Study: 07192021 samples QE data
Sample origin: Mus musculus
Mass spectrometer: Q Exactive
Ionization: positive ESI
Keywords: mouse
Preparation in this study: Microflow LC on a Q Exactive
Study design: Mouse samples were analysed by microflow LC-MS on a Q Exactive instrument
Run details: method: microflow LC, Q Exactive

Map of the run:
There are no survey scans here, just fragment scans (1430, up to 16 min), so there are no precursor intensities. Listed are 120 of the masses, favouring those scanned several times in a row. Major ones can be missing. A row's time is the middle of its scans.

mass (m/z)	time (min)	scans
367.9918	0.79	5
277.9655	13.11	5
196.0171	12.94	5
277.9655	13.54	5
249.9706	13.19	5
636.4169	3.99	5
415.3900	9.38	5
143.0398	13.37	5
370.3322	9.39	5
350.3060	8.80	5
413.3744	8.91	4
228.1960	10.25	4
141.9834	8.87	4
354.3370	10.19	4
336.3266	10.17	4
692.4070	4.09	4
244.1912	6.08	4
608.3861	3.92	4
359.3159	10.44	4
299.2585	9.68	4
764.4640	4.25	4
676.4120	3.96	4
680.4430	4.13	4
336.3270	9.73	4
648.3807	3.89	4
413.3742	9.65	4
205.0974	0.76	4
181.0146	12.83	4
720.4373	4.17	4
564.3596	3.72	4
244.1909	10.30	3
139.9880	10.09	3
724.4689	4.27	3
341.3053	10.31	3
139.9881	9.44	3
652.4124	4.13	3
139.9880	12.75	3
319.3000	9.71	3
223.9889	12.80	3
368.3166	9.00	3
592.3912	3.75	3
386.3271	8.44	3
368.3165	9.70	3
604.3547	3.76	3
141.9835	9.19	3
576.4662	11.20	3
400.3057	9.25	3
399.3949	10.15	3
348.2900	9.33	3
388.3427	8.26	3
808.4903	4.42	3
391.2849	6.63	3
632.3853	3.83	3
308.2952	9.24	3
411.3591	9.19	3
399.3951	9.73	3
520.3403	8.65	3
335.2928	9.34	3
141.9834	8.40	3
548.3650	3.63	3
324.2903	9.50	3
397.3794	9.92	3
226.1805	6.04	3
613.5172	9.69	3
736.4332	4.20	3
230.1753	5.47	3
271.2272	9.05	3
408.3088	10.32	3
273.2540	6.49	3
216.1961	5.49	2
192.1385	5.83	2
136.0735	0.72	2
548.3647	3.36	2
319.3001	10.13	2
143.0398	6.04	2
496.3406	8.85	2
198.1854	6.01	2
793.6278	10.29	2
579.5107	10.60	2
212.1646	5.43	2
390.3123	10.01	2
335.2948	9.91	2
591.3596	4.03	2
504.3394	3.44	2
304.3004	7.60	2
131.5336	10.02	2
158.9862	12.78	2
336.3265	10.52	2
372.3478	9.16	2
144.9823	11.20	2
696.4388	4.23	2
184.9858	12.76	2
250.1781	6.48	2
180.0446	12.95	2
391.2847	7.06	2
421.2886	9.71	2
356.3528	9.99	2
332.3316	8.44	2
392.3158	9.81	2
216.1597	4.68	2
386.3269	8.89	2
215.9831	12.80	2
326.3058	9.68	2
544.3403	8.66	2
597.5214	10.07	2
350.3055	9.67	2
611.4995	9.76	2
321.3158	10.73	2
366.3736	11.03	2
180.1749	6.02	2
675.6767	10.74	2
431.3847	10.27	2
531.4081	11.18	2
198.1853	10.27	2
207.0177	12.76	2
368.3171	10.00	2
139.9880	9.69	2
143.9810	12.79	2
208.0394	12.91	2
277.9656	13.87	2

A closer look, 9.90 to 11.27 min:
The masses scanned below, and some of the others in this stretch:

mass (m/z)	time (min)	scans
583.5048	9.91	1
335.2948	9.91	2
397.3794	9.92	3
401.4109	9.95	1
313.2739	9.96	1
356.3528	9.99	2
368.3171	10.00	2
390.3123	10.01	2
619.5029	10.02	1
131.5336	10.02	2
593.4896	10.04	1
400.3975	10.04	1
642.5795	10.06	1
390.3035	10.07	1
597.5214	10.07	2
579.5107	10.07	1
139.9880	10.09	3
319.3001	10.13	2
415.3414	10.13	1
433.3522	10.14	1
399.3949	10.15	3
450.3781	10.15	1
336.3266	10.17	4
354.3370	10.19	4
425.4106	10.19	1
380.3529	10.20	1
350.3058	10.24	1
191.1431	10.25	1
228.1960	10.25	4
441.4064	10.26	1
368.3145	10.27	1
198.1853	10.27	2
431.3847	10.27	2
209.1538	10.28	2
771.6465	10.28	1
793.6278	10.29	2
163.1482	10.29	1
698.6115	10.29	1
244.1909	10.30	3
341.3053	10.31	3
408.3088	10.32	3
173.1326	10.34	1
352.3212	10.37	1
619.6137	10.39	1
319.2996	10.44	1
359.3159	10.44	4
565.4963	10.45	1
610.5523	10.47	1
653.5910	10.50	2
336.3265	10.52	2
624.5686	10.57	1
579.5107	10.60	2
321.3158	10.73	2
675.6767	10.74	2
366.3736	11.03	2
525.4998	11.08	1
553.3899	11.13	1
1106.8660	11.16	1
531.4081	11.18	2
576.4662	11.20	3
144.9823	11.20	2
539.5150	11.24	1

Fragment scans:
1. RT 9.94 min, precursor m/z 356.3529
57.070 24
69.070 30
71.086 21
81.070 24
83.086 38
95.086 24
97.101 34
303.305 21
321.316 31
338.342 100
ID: Ion C22H46NO2+, likely [M+H]+ of C22H45NO2; structure open. Confidence 0.93. Likely class: Fatty Acyls.
Fragment ions: 338.342 C22H44NO+; 321.316 C22H41O+; 303.305 C22H39+; 97.101 C7H13+; 95.086 C7H11+; 83.086 C6H11+; 81.070 C6H9+; 71.086 C5H11+; 69.070 C5H9+; 57.070 C4H9+

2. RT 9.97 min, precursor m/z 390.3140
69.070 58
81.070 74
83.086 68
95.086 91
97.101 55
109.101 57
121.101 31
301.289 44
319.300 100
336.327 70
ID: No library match. No formula scored well. Fragments with one fitting formula: 121.101 C9H13+, 109.101 C8H13+, 97.101 C7H13+, 95.086 C7H11+, 83.086 C6H11+, 81.070 C6H9+, 69.070 C5H9+.

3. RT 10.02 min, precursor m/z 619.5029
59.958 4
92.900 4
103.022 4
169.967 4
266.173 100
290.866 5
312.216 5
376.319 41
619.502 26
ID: Ion formula probably C35H68N2NaO5+. Another ion of the same compound would help confirm this. Confidence 0.85.
Fragment ions: 619.502 C35H68N2NaO5+ (precursor); 376.319 C22H43NNaO2+; 312.216 C15H31NNaO4+; 266.173 C13H25NNaO3+

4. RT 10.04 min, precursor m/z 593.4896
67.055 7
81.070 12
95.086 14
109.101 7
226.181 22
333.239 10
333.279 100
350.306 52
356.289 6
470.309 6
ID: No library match. Ranked ion formulas (unconfirmed): C35H65N2O5+, score 0.79. Assuming C35H65N2O5+: assigned ions: 350.306 C22H40NO2+, 333.279 C22H37O2+, 333.239 C16H33N2O5+, 226.181 C13H24NO2+, 109.101 C8H13+, 95.086 C7H11+, 81.070 C6H9+, 67.055 C5H7+.

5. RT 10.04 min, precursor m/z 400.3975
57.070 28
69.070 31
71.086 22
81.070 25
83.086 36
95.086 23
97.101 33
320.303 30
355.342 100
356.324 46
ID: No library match. No formula scored well. Fragments with one fitting formula: 97.101 C7H13+, 95.086 C7H11+, 83.086 C6H11+, 81.070 C6H9+, 71.086 C5H11+, 69.070 C5H9+, 57.070 C4H9+.

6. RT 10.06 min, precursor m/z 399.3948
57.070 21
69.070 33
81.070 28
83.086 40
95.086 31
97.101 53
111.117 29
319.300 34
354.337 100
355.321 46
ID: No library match. No formula scored well. Neutral losses: C2H7N to 354.337. Fragments with one fitting formula: 111.117 C8H15+, 97.101 C7H13+, 95.086 C7H11+, 83.086 C6H11+, 81.070 C6H9+, 69.070 C5H9+, 57.070 C4H9+.

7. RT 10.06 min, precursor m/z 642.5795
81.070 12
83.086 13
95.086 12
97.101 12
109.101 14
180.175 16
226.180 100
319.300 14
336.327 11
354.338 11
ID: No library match. Ranked ion formulas (unconfirmed): C37H76N3O5+, score 0.44. Fragments with one fitting formula: 109.101 C8H13+, 97.101 C7H13+, 95.086 C7H11+, 83.086 C6H11+, 81.070 C6H9+.

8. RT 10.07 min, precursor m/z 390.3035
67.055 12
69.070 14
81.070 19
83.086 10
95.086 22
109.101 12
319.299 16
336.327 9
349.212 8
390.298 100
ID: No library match. No formula scored well. Fragments with one fitting formula: 109.101 C8H13+, 95.086 C7H11+, 83.086 C6H11+, 81.070 C6H9+, 69.070 C5H9+, 67.055 C5H7+.

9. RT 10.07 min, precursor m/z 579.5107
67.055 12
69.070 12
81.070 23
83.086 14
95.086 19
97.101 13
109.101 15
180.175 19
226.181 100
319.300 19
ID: Ion formula probably C35H67N2O4+. Another ion of the same compound would help confirm this. Confidence 0.82.
Fragment ions: 319.300 C22H39O+; 226.181 C13H24NO2+; 180.175 C12H22N+; 109.101 C8H13+; 97.101 C7H13+; 95.086 C7H11+; 83.086 C6H11+; 81.070 C6H9+; 69.070 C5H9+; 67.055 C5H7+

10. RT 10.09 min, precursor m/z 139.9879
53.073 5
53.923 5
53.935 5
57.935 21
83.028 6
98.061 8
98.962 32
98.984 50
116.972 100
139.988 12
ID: Likely inorganic or metal-containing ion. Confidence 0.80.

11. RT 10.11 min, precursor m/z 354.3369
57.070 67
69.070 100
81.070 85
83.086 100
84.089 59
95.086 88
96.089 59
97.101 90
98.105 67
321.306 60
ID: Ion formula probably C22H44NO2+. Confidence 0.87.
Fragment ions: 97.101 C7H13+; 95.086 C7H11+; 83.086 C6H11+; 81.070 C6H9+; 69.070 C5H9+; 57.070 C4H9+

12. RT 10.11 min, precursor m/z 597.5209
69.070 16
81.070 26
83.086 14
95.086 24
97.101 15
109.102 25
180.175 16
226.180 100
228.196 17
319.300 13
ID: Ion formula probably C35H69N2O5+. Confidence 0.86.
Fragment ions: 319.300 C22H39O+; 228.196 C13H26NO2+; 226.180 C13H24NO2+; 180.175 C12H22N+; 109.102 C8H13+; 97.101 C7H13+; 95.086 C7H11+; 83.086 C6H11+; 81.070 C6H9+; 69.070 C5H9+

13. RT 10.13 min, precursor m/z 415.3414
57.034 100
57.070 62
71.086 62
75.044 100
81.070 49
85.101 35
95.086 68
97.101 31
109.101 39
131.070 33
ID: Ion C24H47O5+, likely [M+H]+ of C24H46O5; structure open. Confidence 0.81. Likely class: Glycerolipids.
Fragment ions: 131.070 C6H11O3+; 109.101 C8H13+; 97.101 C7H13+; 95.086 C7H11+; 85.101 C6H13+; 81.070 C6H9+; 75.044 C3H7O2+; 71.086 C5H11+; 57.070 C4H9+; 57.034 C3H5O+
Candidates for C24H48O6 [M+H-H2O]+, with the chance of each: 3-(2,3-Dihydroxypropoxy)-2-hydroxypropyl stearate, CCCCCCCCCCCCCCCCCC(=O)OCC(O)COCC(O)CO, p=0.11; [2-(2,3-dihydroxypropoxy)-3-hydroxypropyl] octadecanoate, CCCCCCCCCCCCCCCCCC(=O)OCC(CO)OCC(O)CO, p=0.03; not listed, p=0.86

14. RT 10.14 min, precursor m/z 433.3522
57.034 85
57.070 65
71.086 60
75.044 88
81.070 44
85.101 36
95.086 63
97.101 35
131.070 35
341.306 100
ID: Tentatively 3-(2,3-Dihydroxypropoxy)-2-hydroxypropyl stearate, CCCCCCCCCCCCCCCCCC(=O)OCC(O)COCC(O)CO or a related isomer (C24H48O6, [M+H]+). Confidence 0.59. Likely class: Glycerolipids.
Fragment ions: 341.306 C21H41O3+; 131.070 C6H11O3+; 97.101 C7H13+; 95.086 C7H11+; 85.101 C6H13+; 81.070 C6H9+; 75.044 C3H7O2+; 71.086 C5H11+; 57.070 C4H9+; 57.034 C3H5O+

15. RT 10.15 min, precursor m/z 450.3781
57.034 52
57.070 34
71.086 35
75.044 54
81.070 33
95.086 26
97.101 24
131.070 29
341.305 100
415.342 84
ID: Elutes with scan 14, and together they fit one molecule, C24H48O6, as [M+H]+ there and [M+NH4]+ here. Tentatively 3-(2,3-Dihydroxypropoxy)-2-hydroxypropyl stearate, CCCCCCCCCCCCCCCCCC(=O)OCC(O)COCC(O)CO or a related isomer (C24H48O6, [M+NH4]+). Confidence 0.54. Likely class: Glycerolipids.
Fragment ions: 415.342 C24H47O5+; 341.305 C21H41O3+; 131.070 C6H11O3+; 97.101 C7H13+; 95.086 C7H11+; 81.070 C6H9+; 75.044 C3H7O2+; 71.086 C5H11+; 57.070 C4H9+; 57.034 C3H5O+

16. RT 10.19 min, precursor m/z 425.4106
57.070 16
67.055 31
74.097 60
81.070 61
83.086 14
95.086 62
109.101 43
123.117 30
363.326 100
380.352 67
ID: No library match. Ranked ion formulas (unconfirmed): C26H53N2O2+, score 0.56. The first would be C26H52N2O2 as [M+H]+. Assuming C26H53N2O2+: assigned product ions: 380.352 C24H46NO2+, 123.117 C9H15+, 109.101 C8H13+, 95.086 C7H11+, 83.086 C6H11+, 81.070 C6H9+, 74.097 C4H12N+, 67.055 C5H7+, 57.070 C4H9+. Neutral losses: C2H7N to 380.352.

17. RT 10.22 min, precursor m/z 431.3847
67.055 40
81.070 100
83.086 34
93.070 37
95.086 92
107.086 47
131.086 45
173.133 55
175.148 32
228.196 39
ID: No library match. Ranked ion formulas (unconfirmed): C24H51N2O4+, score 0.70. Assuming C24H51N2O4+: peaks explained: 228.196 C13H26NO2+, 175.148 C13H19+, 173.133 C13H17+, 131.086 C10H11+, 107.086 C8H11+, 95.086 C7H11+, 93.070 C7H9+, 83.086 C6H11+, 81.070 C6H9+, 67.055 C5H7+.

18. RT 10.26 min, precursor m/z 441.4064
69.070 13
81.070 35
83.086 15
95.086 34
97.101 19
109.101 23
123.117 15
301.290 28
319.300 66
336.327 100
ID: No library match. Ranked ion formulas (unconfirmed): C26H53N2O3+, score 0.12. Fragments with one fitting formula: 123.117 C9H15+, 109.101 C8H13+, 97.101 C7H13+, 95.086 C7H11+, 83.086 C6H11+, 81.070 C6H9+, 69.070 C5H9+.

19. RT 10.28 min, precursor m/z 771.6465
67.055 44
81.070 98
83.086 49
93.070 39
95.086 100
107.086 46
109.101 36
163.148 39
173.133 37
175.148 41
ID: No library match. No formula scored well. Fragments with one fitting formula: 173.133 C13H17+, 163.148 C12H19+, 109.101 C8H13+, 107.086 C8H11+, 95.086 C7H11+, 93.070 C7H9+, 83.086 C6H11+, 81.070 C6H9+, 67.055 C5H7+.

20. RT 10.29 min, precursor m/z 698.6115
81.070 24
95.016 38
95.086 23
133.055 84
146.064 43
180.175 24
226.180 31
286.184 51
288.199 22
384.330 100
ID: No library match. No formula scored well. Fragments with one fitting formula: 95.086 C7H11+, 81.070 C6H9+.

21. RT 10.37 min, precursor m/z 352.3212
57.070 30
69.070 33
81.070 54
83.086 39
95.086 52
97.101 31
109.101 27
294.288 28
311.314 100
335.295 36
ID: Ion formula probably C22H42NO2+. Confidence 0.79.
Fragment ions: 335.295 C22H39O2+; 109.101 C8H13+; 97.101 C7H13+; 95.086 C7H11+; 83.086 C6H11+; 81.070 C6H9+; 69.070 C5H9+; 57.070 C4H9+

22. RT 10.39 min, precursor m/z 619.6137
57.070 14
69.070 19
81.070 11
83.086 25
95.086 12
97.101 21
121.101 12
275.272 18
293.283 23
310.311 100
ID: Ion formula probably C40H79N2O2+. Confidence 0.80. Likely class: Fatty Acyls.
Fragment ions: 310.311 C20H40NO+; 293.283 C20H37O+; 121.101 C9H13+; 97.101 C7H13+; 95.086 C7H11+; 83.086 C6H11+; 81.070 C6H9+; 69.070 C5H9+; 57.070 C4H9+

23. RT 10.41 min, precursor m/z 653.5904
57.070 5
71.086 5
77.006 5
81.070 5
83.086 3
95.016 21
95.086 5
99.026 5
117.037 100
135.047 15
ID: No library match. Ranked ion formulas (unconfirmed): C41H81O3S+, score 0.27. Fragments with one fitting formula: 81.070 C6H9+, 57.070 C4H9+.

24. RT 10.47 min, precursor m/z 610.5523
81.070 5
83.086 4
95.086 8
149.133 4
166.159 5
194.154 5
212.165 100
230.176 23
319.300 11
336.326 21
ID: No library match. Ranked ion formulas (unconfirmed): C36H72N3O4+, score 0.16. Fragments with one fitting formula: 166.159 C11H20N+, 95.086 C7H11+, 81.070 C6H9+.

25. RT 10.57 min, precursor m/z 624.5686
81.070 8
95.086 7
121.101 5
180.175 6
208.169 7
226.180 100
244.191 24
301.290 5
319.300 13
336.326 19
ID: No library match. Ranked ion formulas (unconfirmed): C37H74N3O4+, score 0.17. Fragments with one fitting formula: 95.086 C7H11+, 81.070 C6H9+.

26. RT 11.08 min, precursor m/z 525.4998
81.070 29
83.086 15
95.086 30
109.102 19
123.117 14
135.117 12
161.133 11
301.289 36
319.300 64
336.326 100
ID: Ion formula probably C32H65N2O3+. Confidence 0.56.
Fragment ions: 336.326 C22H42NO+; 161.133 C12H17+; 135.117 C10H15+; 123.117 C9H15+; 109.102 C8H13+; 95.086 C7H11+; 83.086 C6H11+; 81.070 C6H9+

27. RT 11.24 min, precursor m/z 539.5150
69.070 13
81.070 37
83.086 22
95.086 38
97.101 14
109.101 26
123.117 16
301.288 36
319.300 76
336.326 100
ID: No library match. Ranked ion formulas (unconfirmed): C33H67N2O3+, score 0.11. Fragments with one fitting formula: 123.117 C9H15+, 109.101 C8H13+, 97.101 C7H13+, 95.086 C7H11+, 83.086 C6H11+, 81.070 C6H9+, 69.070 C5H9+.

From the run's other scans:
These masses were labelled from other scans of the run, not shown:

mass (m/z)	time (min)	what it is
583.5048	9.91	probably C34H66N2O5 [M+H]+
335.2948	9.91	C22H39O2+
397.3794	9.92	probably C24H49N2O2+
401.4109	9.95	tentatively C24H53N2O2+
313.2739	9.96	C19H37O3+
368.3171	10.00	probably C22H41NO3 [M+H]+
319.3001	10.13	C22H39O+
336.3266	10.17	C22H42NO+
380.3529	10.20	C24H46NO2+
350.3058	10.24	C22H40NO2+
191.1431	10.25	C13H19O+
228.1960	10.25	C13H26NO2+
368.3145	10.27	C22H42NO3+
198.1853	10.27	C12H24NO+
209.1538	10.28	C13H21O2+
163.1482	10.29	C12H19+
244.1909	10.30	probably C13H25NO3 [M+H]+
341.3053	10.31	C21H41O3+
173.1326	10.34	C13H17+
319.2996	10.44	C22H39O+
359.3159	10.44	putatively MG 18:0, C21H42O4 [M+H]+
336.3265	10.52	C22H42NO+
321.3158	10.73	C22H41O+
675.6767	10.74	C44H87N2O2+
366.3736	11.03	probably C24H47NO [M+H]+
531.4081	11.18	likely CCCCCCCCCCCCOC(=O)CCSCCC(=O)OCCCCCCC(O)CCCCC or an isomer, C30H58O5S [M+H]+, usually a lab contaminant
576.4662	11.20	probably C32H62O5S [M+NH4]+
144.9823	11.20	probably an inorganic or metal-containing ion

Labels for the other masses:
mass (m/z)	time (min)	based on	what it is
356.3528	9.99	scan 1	probably C22H45NO2 [M+H]+
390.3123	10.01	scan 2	unknown
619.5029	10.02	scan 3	tentatively C35H68N2NaO5+
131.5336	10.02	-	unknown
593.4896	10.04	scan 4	unknown
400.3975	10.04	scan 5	unknown
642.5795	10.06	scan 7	unknown
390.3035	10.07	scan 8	unknown
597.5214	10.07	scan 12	tentatively C35H69N2O5+
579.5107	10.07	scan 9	tentatively C35H67N2O4+
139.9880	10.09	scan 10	probably an inorganic or metal-containing ion
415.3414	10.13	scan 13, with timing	probably [M+H-H2O]+ of the molecule that gives 433.3522 (C24H48O6), usually a lab contaminant
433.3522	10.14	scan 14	tentatively 3-(2,3-Dihydroxypropoxy)-2-hydroxypropyl stearate or an isomer, C24H48O6 [M+H]+, usually a lab contaminant
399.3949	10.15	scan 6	unknown
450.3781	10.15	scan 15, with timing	probably [M+NH4]+ of the molecule that gives 433.3522 (C24H48O6), usually a lab contaminant
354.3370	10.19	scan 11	tentatively C22H44NO2+
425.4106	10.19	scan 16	unknown
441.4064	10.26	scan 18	unknown
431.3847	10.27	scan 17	unknown
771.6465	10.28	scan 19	unknown
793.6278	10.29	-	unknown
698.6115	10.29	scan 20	unknown
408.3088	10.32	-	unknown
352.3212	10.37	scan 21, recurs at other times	tentatively C22H42NO2+ (perhaps background, or a peak's tail)
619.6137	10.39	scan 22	tentatively C40H79N2O2+
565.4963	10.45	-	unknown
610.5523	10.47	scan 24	unknown
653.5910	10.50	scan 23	unknown
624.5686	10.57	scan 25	unknown
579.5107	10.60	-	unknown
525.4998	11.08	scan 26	tentatively C32H65N2O3+
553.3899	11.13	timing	probably [M+Na]+ of the molecule that gives 531.4081 (likely CCCCCCCCCCCCOC(=O)CCSCCC(=O)OCCCCCCC(O)CCCCC or an isomer), usually a lab contaminant
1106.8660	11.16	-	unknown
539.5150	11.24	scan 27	unknown

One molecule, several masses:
- At 10.14 min, 3 masses probably come from one molecule, tentatively 3-(2,3-Dihydroxypropoxy)-2-hydroxypropyl stearate or an isomer (C24H48O6), usually a lab contaminant: 433.3522 [M+H]+, 450.3781 [M+NH4]+ and 415.3414 [M+H-H2O]+.
- At 11.18 min, 2 masses probably come from one molecule, likely CCCCCCCCCCCCOC(=O)CCSCCC(=O)OCCCCCCC(O)CCCCC or an isomer (C30H58O5S), usually a lab contaminant: 531.4081 [M+H]+ and 553.3899 [M+Na]+.